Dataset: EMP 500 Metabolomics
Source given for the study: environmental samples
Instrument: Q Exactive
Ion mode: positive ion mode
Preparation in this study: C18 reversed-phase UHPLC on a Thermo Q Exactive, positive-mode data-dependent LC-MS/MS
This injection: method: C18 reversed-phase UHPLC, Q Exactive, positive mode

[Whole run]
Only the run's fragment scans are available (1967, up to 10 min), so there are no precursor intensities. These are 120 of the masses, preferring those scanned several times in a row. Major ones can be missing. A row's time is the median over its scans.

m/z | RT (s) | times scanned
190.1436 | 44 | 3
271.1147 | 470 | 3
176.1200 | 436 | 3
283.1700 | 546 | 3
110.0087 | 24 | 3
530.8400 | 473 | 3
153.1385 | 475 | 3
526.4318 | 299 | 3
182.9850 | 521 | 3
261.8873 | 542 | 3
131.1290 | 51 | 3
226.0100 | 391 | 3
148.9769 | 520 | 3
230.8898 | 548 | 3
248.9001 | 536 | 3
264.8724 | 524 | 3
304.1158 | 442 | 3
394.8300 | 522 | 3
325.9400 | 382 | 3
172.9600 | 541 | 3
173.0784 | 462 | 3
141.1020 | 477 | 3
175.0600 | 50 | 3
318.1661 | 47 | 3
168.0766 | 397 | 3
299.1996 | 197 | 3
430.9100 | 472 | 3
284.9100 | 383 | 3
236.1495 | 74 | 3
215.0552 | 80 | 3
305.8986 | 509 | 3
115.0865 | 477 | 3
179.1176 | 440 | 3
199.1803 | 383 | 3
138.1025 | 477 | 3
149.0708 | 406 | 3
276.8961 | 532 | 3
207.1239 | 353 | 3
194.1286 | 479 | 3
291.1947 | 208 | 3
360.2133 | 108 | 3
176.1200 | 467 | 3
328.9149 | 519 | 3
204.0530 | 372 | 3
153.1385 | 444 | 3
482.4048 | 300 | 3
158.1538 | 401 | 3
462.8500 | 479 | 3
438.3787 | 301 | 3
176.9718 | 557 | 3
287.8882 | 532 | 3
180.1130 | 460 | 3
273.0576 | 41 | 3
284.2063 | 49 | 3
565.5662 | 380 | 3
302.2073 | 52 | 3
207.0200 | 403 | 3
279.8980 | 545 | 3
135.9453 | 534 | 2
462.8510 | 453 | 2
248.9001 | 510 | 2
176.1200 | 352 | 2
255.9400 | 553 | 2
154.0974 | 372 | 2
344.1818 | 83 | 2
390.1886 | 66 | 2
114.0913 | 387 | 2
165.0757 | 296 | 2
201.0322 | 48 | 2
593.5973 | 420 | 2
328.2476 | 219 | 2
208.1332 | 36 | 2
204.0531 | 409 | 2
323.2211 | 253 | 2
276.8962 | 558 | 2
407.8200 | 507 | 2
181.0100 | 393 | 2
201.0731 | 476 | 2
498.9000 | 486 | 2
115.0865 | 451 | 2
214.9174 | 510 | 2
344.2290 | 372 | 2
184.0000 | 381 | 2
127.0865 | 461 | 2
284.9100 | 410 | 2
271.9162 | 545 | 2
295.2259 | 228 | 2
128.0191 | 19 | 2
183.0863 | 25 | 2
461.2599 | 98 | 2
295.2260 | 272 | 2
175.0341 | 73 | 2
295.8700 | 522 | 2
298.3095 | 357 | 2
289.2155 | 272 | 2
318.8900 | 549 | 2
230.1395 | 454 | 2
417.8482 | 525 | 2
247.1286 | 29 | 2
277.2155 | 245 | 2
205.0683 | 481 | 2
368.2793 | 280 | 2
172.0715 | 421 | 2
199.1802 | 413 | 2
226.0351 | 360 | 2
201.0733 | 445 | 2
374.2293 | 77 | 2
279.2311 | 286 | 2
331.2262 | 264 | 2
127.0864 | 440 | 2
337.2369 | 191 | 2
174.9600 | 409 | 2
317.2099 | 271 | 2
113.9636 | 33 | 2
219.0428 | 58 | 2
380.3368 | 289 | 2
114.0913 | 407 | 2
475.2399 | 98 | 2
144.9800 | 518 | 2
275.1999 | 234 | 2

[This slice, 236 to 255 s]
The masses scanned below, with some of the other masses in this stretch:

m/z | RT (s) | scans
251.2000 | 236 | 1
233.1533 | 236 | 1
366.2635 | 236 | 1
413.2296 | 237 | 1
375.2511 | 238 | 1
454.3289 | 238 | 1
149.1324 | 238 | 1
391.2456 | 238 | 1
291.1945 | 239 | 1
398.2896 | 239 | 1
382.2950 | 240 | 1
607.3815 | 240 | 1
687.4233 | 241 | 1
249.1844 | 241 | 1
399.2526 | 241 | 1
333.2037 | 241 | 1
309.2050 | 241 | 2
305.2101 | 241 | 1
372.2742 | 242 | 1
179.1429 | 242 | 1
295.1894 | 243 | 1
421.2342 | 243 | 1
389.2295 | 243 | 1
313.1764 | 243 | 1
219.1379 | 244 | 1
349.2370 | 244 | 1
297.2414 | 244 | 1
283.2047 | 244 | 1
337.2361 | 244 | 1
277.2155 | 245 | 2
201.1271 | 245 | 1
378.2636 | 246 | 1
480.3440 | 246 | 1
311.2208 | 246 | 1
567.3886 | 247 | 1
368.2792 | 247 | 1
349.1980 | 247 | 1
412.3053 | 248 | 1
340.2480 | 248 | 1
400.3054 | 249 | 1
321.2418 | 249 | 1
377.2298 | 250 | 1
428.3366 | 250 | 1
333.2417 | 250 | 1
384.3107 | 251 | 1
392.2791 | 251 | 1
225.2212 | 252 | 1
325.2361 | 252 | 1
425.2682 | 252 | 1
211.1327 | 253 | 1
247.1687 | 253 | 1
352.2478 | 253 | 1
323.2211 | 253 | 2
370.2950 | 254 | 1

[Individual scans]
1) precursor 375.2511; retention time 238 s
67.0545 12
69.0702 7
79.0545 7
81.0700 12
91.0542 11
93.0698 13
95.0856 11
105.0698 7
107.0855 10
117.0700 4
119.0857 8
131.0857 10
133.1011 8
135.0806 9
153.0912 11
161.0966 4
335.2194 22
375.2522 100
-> Ion formula probably C23H35O4+. Confidence 0.68.
Peak assignments:
- 375.2522 C23H35O4+ precursor
- 161.0966 C11H13O+
- 153.0912 C9H13O2+
- 135.0806 C9H11O+
- 133.1011 C10H13+
- 131.0857 C10H11+
- 119.0857 C9H11+
- 117.0700 C9H9+
- 107.0855 C8H11+
- 105.0698 C8H9+
- 95.0856 C7H11+
- 93.0698 C7H9+
- 91.0542 C7H7+
- 81.0700 C6H9+
- 79.0545 C6H7+
- 69.0702 C5H9+
- 67.0545 C5H7+

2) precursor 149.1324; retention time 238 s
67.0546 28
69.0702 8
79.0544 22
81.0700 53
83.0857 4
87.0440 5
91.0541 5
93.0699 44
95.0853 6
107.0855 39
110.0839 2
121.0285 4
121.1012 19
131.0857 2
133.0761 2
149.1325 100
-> The ion is C11H17+. Confidence 1.00.
Peak assignments:
- 149.1325 C11H17+ precursor
- 121.1012 C9H13+ (C2H4 lost)
- 107.0855 C8H11+ (C3H6 lost)
- 95.0853 C7H11+ (C4H6 lost)
- 93.0699 C7H9+ (C4H8 lost)
- 91.0541 C7H7+ (C4H10 lost)
- 83.0857 C6H11+ (C5H6 lost)
- 81.0700 C6H9+ (C5H8 lost)
- 79.0544 C6H7+ (C5H10 lost)
- 69.0702 C5H9+ (C6H8 lost)
- 67.0546 C5H7+ (C6H10 lost)

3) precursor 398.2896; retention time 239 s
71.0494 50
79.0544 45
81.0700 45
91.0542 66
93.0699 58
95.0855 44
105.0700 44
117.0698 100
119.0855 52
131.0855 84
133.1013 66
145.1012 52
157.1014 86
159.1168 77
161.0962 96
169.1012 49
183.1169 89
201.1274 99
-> C22H40NO5+; most likely C22H36O5 as [M+NH4]+. No structure assigned. Confidence 0.78.
Peak assignments:
- 201.1274 C14H17O+
- 183.1169 C14H15+
- 169.1012 C13H13+
- 161.0962 C11H13O+
- 159.1168 C12H15+
- 157.1014 C12H13+
- 145.1012 C11H13+
- 133.1013 C10H13+
- 131.0855 C10H11+
- 119.0855 C9H11+
- 117.0698 C9H9+
- 105.0700 C8H9+
- 95.0855 C7H11+
- 93.0699 C7H9+
- 91.0542 C7H7+
- 81.0700 C6H9+
- 79.0544 C6H7+
- 71.0494 C4H7O+

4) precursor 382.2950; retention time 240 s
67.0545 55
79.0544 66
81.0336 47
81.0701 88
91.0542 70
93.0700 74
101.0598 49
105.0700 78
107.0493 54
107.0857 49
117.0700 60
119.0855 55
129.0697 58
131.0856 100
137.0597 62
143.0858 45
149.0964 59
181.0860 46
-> The ion is C22H40NO4+. Confidence 1.00.
Peak assignments:
- 181.0860 C10H13O3+
- 149.0964 C10H13O+
- 143.0858 C11H11+
- 137.0597 C8H9O2+
- 131.0856 C10H11+
- 129.0697 C10H9+
- 119.0855 C9H11+
- 117.0700 C9H9+
- 107.0857 C8H11+
- 107.0493 C7H7O+
- 105.0700 C8H9+
- 101.0598 C5H9O2+
- 93.0700 C7H9+
- 91.0542 C7H7+
- 81.0701 C6H9+
- 81.0336 C5H5O+
- 79.0544 C6H7+
- 67.0545 C5H7+

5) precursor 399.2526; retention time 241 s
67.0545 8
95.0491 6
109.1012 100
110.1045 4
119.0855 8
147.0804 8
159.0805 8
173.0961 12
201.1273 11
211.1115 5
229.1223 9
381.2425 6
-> The ion is C25H35O4+. Confidence 0.97. Likely class: Prenol lipids.
Peak assignments:
- 381.2425 C25H33O3+ (H2O lost)
- 229.1223 C15H17O2+
- 211.1115 C15H15O+
- 201.1273 C14H17O+
- 173.0961 C12H13O+
- 159.0805 C11H11O+
- 147.0804 C10H11O+
- 119.0855 C9H11+
- 109.1012 C8H13+
- 95.0491 C6H7O+
- 67.0545 C5H7+

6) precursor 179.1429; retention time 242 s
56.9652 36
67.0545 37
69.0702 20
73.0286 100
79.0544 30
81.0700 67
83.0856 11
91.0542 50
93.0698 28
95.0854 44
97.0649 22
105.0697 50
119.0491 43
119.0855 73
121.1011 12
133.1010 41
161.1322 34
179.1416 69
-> The ion is C12H19O+. Confidence 0.99.
Peak assignments:
- 179.1416 C12H19O+ precursor
- 161.1322 C12H17+ (H2O lost)
- 133.1010 C10H13+ (C2H6O lost)
- 121.1011 C9H13+ (C3H6O lost)
- 119.0855 C9H11+ (C3H8O lost)
- 105.0697 C8H9+ (C4H10O lost)
- 97.0649 C6H9O+ (C6H10 lost)
- 95.0854 C7H11+ (C5H8O lost)
- 93.0698 C7H9+ (C5H10O lost)
- 91.0542 C7H7+ (C5H12O lost)
- 83.0856 C6H11+ (C6H8O lost)
- 81.0700 C6H9+ (C6H10O lost)
- 79.0544 C6H7+
- 69.0702 C5H9+
- 67.0545 C5H7+

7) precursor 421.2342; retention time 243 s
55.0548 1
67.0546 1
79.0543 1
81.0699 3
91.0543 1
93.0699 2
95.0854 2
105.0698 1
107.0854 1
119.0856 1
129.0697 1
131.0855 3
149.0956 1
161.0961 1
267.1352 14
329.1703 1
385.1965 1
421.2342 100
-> Ion formula probably C25H34NaO4+. Confidence 0.67.
Candidates for C25H34O4 [M+Na]+, with the chance of each:
- 5% Preussilide B, CC(=O)CC1=C(C)C=C2CC(C)C(O)C(C)C2C1C=C(C)C=C(C)C=CC(=O)O
- 4% CC(=O)CC1=C(C)C=C2CC(C)C(=O)C(C)C2C1C=C(C)C(C)(C)C=CC(=O)O (in silico)
- 3% Preussilide A, CC(C=CC(=O)O)=CC(C)=CC1C(CC(C)O)=C(C)C=C2CC(C)C(=O)C(C)C21
- 88% something else
Peak assignments:
- 421.2342 C25H34NaO4+ precursor
- 267.1352 C16H20NaO2+
- 161.0961 C11H13O+
- 149.0956 C10H13O+
- 131.0855 C10H11+
- 129.0697 C10H9+
- 119.0856 C9H11+
- 107.0854 C8H11+
- 105.0698 C8H9+
- 95.0854 C7H11+
- 93.0699 C7H9+
- 91.0543 C7H7+
- 81.0699 C6H9+
- 79.0543 C6H7+
- 67.0546 C5H7+
- 55.0548 C4H7+

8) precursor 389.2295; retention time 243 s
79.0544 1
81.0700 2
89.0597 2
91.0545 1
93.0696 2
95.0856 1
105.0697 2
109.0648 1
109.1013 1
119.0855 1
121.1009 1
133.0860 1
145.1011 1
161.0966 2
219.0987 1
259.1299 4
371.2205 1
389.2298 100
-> C21H34NaO5+; most likely C21H34O5 as [M+Na]+. No structure assigned. Confidence 0.76.
Candidates for C21H34O5 [M+Na]+, with the chance of each:
- 26% CC12CCC(O)CC1CCC1C2C(O)CC2(C)C1CCC2(O)C(=O)CO
- 74% something else
Peak assignments:
- 389.2298 C21H34NaO5+ precursor
- 371.2205 C21H32NaO4+ (H2O lost)
- 259.1299 C14H20NaO3+
- 219.0987 C11H16NaO3+
- 161.0966 C11H13O+
- 145.1011 C11H13+
- 121.1009 C9H13+
- 119.0855 C9H11+
- 109.1013 C8H13+
- 109.0648 C7H9O+
- 105.0697 C8H9+
- 95.0856 C7H11+
- 93.0696 C7H9+
- 91.0545 C7H7+
- 81.0700 C6H9+
- 79.0544 C6H7+

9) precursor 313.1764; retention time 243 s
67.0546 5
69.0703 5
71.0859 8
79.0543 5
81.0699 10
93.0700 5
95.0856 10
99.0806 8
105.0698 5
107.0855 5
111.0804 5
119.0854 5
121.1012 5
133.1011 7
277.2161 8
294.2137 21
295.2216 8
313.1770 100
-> Ion formula probably C18H26NaO3+. This spectrum alone may not be enough to confirm it. Confidence 0.63.
Peak assignments:
- 313.1770 C18H26NaO3+ precursor
- 133.1011 C10H13+
- 121.1012 C9H13+
- 119.0854 C9H11+
- 111.0804 C7H11O+
- 107.0855 C8H11+
- 105.0698 C8H9+
- 99.0806 C6H11O+
- 95.0856 C7H11+
- 93.0700 C7H9+
- 81.0699 C6H9+
- 79.0543 C6H7+
- 71.0859 C5H11+
- 69.0703 C5H9+
- 67.0546 C5H7+

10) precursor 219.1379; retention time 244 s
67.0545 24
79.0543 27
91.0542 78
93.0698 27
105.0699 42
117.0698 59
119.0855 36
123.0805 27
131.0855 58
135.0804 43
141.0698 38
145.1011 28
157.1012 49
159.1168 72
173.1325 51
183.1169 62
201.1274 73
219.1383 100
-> The ion is C14H19O2+. Confidence 1.00.
Peak assignments:
- 219.1383 C14H19O2+ precursor
- 201.1274 C14H17O+ (H2O lost)
- 183.1169 C14H15+ (2 H2O lost)
- 173.1325 C13H17+ (CH2O2 lost)
- 159.1168 C12H15+ (C2H4O2 lost)
- 157.1012 C12H13+ (C2H6O2 lost)
- 145.1011 C11H13+ (C3H6O2 lost)
- 141.0698 C11H9+
- 135.0804 C9H11O+ (C5H8O lost)
- 131.0855 C10H11+ (C4H8O2 lost)
- 123.0805 C8H11O+ (C6H8O lost)
- 119.0855 C9H11+
- 117.0698 C9H9+
- 105.0699 C8H9+
- 93.0698 C7H9+
- 91.0542 C7H7+
- 79.0543 C6H7+
- 67.0545 C5H7+

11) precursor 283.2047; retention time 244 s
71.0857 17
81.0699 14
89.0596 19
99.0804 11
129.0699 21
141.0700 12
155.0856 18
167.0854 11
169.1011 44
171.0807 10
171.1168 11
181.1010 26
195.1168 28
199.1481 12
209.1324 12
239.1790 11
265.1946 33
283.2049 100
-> The ion is C20H27O+. Confidence 1.00.
Peak assignments:
- 283.2049 C20H27O+ precursor
- 265.1946 C20H25+ (H2O lost)
- 239.1790 C18H23+ (C2H4O lost)
- 209.1324 C16H17+ (C4H10O lost)
- 199.1481 C15H19+ (C5H8O lost)
- 195.1168 C15H15+ (C5H12O lost)
- 181.1010 C14H13+
- 171.1168 C13H15+
- 171.0807 C12H11O+
- 169.1011 C13H13+
- 167.0854 C13H11+
- 155.0856 C12H11+
- 141.0700 C11H9+
- 129.0699 C10H9+
- 99.0804 C6H11O+
- 81.0699 C6H9+
- 71.0857 C5H11+

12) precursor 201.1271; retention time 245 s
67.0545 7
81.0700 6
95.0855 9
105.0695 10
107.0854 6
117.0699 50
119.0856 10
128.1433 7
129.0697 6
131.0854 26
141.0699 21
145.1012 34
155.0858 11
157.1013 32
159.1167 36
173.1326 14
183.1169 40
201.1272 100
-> The ion is C14H17O+. Confidence 1.00.
Peak assignments:
- 201.1272 C14H17O+ precursor
- 183.1169 C14H15+ (H2O lost)
- 173.1326 C13H17+ (CO lost)
- 159.1167 C12H15+ (C2H2O lost)
- 157.1013 C12H13+ (C2H4O lost)
- 155.0858 C12H11+ (C2H6O lost)
- 145.1012 C11H13+ (C3H4O lost)
- 141.0699 C11H9+ (C3H8O lost)
- 131.0854 C10H11+ (C4H6O lost)
- 129.0697 C10H9+ (C4H8O lost)
- 119.0856 C9H11+ (C5H6O lost)
- 117.0699 C9H9+ (C5H8O lost)
- 107.0854 C8H11+ (C6H6O lost)
- 105.0695 C8H9+ (C6H8O lost)
- 95.0855 C7H11+
- 81.0700 C6H9+
- 67.0545 C5H7+

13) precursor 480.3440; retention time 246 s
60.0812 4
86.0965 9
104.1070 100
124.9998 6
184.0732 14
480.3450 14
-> The ion is C24H51NO6P+. Confidence 1.00. Likely class: Glycerophospholipids.
Peak assignments:
- 480.3450 C24H51NO6P+ precursor
- 184.0732 C5H15NO4P+
- 124.9998 C2H6O4P+
- 104.1070 C5H14NO+
- 86.0965 C5H12N+
- 60.0812 C3H10N+

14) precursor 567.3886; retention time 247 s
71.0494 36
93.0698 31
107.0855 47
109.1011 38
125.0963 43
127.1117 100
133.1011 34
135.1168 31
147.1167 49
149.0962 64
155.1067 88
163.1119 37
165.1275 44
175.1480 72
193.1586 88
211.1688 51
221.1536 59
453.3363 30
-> Ion formula probably C32H55O8+. Confidence 0.59.
Candidates for C32H54O8 [M+H]+, with the chance of each:
- 19% bis[1,5-bis(oxolan-2-yl)pentan-3-yl] hexanedioate, O=C(CCCCC(=O)OC(CCC1CCCO1)CCC1CCCO1)OC(CCC1CCCO1)CCC1CCCO1
- 81% something else
Peak assignments:
- 453.3363 C30H45O3+
- 221.1536 C14H21O2+
- 211.1688 C13H23O2+
- 193.1586 C13H21O+
- 175.1480 C13H19+
- 165.1275 C11H17O+
- 163.1119 C11H15O+
- 155.1067 C9H15O2+
- 149.0962 C10H13O+
- 147.1167 C11H15+
- 135.1168 C10H15+
- 133.1011 C10H13+
- 127.1117 C8H15O+
- 125.0963 C8H13O+
- 109.1011 C8H13+
- 107.0855 C8H11+
- 93.0698 C7H9+
- 71.0494 C4H7O+

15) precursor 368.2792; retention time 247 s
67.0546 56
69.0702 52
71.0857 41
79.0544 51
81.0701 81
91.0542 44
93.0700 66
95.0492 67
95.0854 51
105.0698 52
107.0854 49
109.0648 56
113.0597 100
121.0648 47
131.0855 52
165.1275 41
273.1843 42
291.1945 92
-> The ion is C21H38NO4+. Confidence 0.99.
Peak assignments:
- 291.1945 C18H27O3+
- 273.1843 C18H25O2+
- 165.1275 C11H17O+
- 131.0855 C10H11+
- 121.0648 C8H9O+
- 113.0597 C6H9O2+
- 109.0648 C7H9O+
- 107.0854 C8H11+
- 105.0698 C8H9+
- 95.0854 C7H11+
- 95.0492 C6H7O+
- 93.0700 C7H9+
- 91.0542 C7H7+
- 81.0701 C6H9+
- 79.0544 C6H7+
- 71.0857 C5H11+
- 69.0702 C5H9+
- 67.0546 C5H7+

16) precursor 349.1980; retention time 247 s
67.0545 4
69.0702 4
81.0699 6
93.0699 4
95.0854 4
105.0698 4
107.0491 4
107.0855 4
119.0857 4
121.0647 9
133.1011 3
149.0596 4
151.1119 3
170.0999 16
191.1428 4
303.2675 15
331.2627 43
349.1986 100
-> The ion is C18H30NaO5+. Another ion of the same compound would help confirm this.

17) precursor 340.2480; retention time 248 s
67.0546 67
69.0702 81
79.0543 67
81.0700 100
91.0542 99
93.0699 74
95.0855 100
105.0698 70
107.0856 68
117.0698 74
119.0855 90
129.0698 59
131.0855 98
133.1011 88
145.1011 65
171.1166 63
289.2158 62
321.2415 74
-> C19H34NO4+; most likely C19H30O4 as [M+NH4]+. No structure assigned. Confidence 0.96.
Peak assignments:
- 171.1166 C13H15+
- 145.1011 C11H13+
- 133.1011 C10H13+
- 131.0855 C10H11+
- 129.0698 C10H9+
- 119.0855 C9H11+
- 117.0698 C9H9+
- 107.0856 C8H11+
- 105.0698 C8H9+
- 95.0855 C7H11+
- 93.0699 C7H9+
- 91.0542 C7H7+
- 81.0700 C6H9+
- 79.0543 C6H7+
- 69.0702 C5H9+
- 67.0546 C5H7+

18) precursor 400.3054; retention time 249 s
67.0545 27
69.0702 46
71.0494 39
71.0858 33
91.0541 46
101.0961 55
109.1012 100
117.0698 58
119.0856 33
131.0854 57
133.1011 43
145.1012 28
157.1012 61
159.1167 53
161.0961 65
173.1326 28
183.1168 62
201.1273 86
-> C22H42NO5+; most likely C22H38O5 as [M+NH4]+. No structure assigned. Confidence 0.91. Likely class: Fatty Acyls.
Candidates for C22H38O5 [M+NH4]+, with the chance of each:
- 7% CCCCCC(=O)CCC1C(O)CC(O)C1CC=CCCCC(=O)OCC (in silico)
- 3% CCCCCC(O)C=CC1C(OC)CC(OC)C1CC=CCCCC(=O)O
- 90% something else
Peak assignments:
- 201.1273 C14H17O+
- 183.1168 C14H15+
- 173.1326 C13H17+
- 161.0961 C11H13O+
- 159.1167 C12H15+
- 157.1012 C12H13+
- 145.1012 C11H13+
- 133.1011 C10H13+
- 131.0854 C10H11+
- 119.0856 C9H11+
- 117.0698 C9H9+
- 109.1012 C8H13+
- 101.0961 C6H13O+
- 91.0541 C7H7+
- 71.0858 C5H11+
- 71.0494 C4H7O+
- 69.0702 C5H9+
- 67.0545 C5H7+

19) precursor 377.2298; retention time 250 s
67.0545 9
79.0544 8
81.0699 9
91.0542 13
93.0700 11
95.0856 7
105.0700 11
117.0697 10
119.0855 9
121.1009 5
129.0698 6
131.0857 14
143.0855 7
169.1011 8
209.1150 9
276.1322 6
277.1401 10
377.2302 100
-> C22H33O5+; most likely C22H32O5 as [M+H]+. No structure assigned. Confidence 0.76.
Peak assignments:
- 377.2302 C22H33O5+ precursor
- 169.1011 C13H13+
- 143.0855 C11H11+
- 131.0857 C10H11+
- 129.0698 C10H9+
- 121.1009 C9H13+
- 119.0855 C9H11+
- 117.0697 C9H9+
- 105.0700 C8H9+
- 95.0856 C7H11+
- 93.0700 C7H9+
- 91.0542 C7H7+
- 81.0699 C6H9+
- 79.0544 C6H7+
- 67.0545 C5H7+

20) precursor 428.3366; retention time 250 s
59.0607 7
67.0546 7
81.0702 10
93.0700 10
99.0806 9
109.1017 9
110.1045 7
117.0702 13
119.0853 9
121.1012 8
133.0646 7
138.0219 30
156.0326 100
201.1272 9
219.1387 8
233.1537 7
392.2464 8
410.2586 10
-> The ion is C24H46NO5+. A better scan would help confirm this. Much of the strong signal is not assigned to this ion.

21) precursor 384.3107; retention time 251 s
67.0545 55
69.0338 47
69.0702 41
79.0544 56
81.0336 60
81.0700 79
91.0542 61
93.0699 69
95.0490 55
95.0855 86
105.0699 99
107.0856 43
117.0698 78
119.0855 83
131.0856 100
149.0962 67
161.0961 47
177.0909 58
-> The ion is C22H42NO4+. Confidence 0.99.
Peak assignments:
- 177.0909 C11H13O2+
- 161.0961 C11H13O+
- 149.0962 C10H13O+
- 131.0856 C10H11+
- 119.0855 C9H11+
- 117.0698 C9H9+
- 107.0856 C8H11+
- 105.0699 C8H9+
- 95.0855 C7H11+
- 95.0490 C6H7O+
- 93.0699 C7H9+
- 91.0542 C7H7+
- 81.0700 C6H9+
- 81.0336 C5H5O+
- 79.0544 C6H7+
- 69.0702 C5H9+
- 69.0338 C4H5O+
- 67.0545 C5H7+

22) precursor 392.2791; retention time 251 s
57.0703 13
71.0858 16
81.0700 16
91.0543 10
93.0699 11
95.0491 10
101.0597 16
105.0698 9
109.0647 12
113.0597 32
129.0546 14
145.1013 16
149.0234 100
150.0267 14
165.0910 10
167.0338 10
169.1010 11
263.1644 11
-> C23H38NO4+; most likely C23H34O4 as [M+NH4]+. No structure assigned. Confidence 0.86.
Peak assignments:
- 263.1644 C16H23O3+
- 169.1010 C13H13+
- 167.0338 C8H7O4+
- 165.0910 C10H13O2+
- 149.0234 C8H5O3+
- 145.1013 C11H13+
- 129.0546 C6H9O3+
- 113.0597 C6H9O2+
- 109.0647 C7H9O+
- 105.0698 C8H9+
- 101.0597 C5H9O2+
- 95.0491 C6H7O+
- 93.0699 C7H9+
- 91.0543 C7H7+
- 81.0700 C6H9+
- 71.0858 C5H11+
- 57.0703 C4H9+

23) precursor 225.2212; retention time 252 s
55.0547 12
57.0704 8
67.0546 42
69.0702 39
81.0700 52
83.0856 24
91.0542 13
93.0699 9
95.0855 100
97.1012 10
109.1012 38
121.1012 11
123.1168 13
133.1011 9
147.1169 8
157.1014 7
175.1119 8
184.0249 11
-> The ion is C15H29O+. Confidence 1.00.
Peak assignments:
- 123.1168 C9H15+
- 121.1012 C9H13+
- 109.1012 C8H13+
- 97.1012 C7H13+
- 95.0855 C7H11+
- 93.0699 C7H9+
- 83.0856 C6H11+
- 81.0700 C6H9+
- 69.0702 C5H9+
- 67.0546 C5H7+
- 57.0704 C4H9+
- 55.0547 C4H7+

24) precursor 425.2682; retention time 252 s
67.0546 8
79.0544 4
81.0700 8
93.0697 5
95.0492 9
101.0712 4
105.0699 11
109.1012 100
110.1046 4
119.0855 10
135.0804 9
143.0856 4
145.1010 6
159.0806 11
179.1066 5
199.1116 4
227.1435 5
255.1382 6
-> The ion is C27H37O4+. Confidence 1.00. Likely class: Prenol lipids.
Peak assignments:
- 255.1382 C17H19O2+
- 227.1435 C16H19O+
- 199.1116 C14H15O+
- 179.1066 C11H15O2+
- 159.0806 C11H11O+
- 145.1010 C11H13+
- 143.0856 C11H11+
- 135.0804 C9H11O+
- 119.0855 C9H11+
- 109.1012 C8H13+
- 105.0699 C8H9+
- 95.0492 C6H7O+
- 93.0697 C7H9+
- 81.0700 C6H9+
- 79.0544 C6H7+
- 67.0546 C5H7+

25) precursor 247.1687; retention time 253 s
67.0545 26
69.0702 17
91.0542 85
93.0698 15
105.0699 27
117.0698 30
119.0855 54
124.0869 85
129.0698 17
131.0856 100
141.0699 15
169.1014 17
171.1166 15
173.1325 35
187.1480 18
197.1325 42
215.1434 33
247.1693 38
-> The ion is C16H23O2+. Confidence 1.00.
Peak assignments:
- 247.1693 C16H23O2+ precursor
- 215.1434 C15H19O+ (CH4O lost)
- 197.1325 C15H17+
- 187.1480 C14H19+ (C2H4O2 lost)
- 173.1325 C13H17+ (C3H6O2 lost)
- 171.1166 C13H15+ (C3H8O2 lost)
- 169.1014 C13H13+
- 131.0856 C10H11+
- 129.0698 C10H9+
- 119.0855 C9H11+
- 117.0698 C9H9+
- 105.0699 C8H9+
- 93.0698 C7H9+
- 91.0542 C7H7+
- 69.0702 C5H9+
- 67.0545 C5H7+

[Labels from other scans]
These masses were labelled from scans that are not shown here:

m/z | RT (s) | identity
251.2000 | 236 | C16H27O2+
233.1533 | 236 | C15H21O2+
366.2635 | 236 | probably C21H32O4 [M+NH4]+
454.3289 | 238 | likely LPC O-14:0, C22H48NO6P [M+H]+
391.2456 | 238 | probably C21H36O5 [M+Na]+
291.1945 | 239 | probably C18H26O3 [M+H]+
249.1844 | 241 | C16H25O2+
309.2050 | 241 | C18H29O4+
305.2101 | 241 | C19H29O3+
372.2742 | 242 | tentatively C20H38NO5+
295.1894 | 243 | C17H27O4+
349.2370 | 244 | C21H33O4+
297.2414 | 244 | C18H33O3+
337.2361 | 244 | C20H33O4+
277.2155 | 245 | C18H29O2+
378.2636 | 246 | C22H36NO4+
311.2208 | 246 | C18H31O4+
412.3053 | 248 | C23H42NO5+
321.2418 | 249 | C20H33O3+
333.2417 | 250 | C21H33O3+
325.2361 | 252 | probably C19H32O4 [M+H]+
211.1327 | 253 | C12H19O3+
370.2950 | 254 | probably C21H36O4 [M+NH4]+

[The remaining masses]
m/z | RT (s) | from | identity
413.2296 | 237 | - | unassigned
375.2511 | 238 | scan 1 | tentatively C23H35O4+
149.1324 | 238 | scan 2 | C11H17+
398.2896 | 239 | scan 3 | probably C22H36O5 [M+NH4]+
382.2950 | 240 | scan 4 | C22H40NO4+
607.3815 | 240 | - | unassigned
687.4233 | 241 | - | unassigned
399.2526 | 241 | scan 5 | C25H35O4+
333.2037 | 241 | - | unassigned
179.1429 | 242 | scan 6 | C12H19O+
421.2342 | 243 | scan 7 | tentatively C25H34NaO4+
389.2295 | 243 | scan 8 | probably C21H34O5 [M+Na]+
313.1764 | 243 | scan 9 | tentatively C18H26NaO3+
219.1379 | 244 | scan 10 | C14H19O2+
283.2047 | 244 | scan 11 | C20H27O+
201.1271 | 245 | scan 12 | C14H17O+
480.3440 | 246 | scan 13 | C24H51NO6P+
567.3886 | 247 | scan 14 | tentatively C32H55O8+
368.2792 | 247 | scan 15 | C21H38NO4+
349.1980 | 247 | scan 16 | probably C18H30NaO5+
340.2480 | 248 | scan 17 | probably C19H30O4 [M+NH4]+
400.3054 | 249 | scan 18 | probably C22H38O5 [M+NH4]+
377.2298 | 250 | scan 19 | probably C22H32O5 [M+H]+
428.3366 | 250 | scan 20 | probably C24H46NO5+ (the spectrum may be mixed)
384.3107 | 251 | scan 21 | C22H42NO4+
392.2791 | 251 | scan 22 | probably C23H34O4 [M+NH4]+
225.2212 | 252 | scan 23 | C15H29O+
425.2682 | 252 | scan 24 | C27H37O4+
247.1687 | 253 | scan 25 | C16H23O2+
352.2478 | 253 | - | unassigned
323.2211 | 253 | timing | probably [M+H]+ of the molecule that gives 340.2480 (C19H30O4)

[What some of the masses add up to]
- At 248 s, 2 masses probably come from one molecule, C19H30O4: 340.2480 [M+NH4]+ and 323.2211 [M+H]+.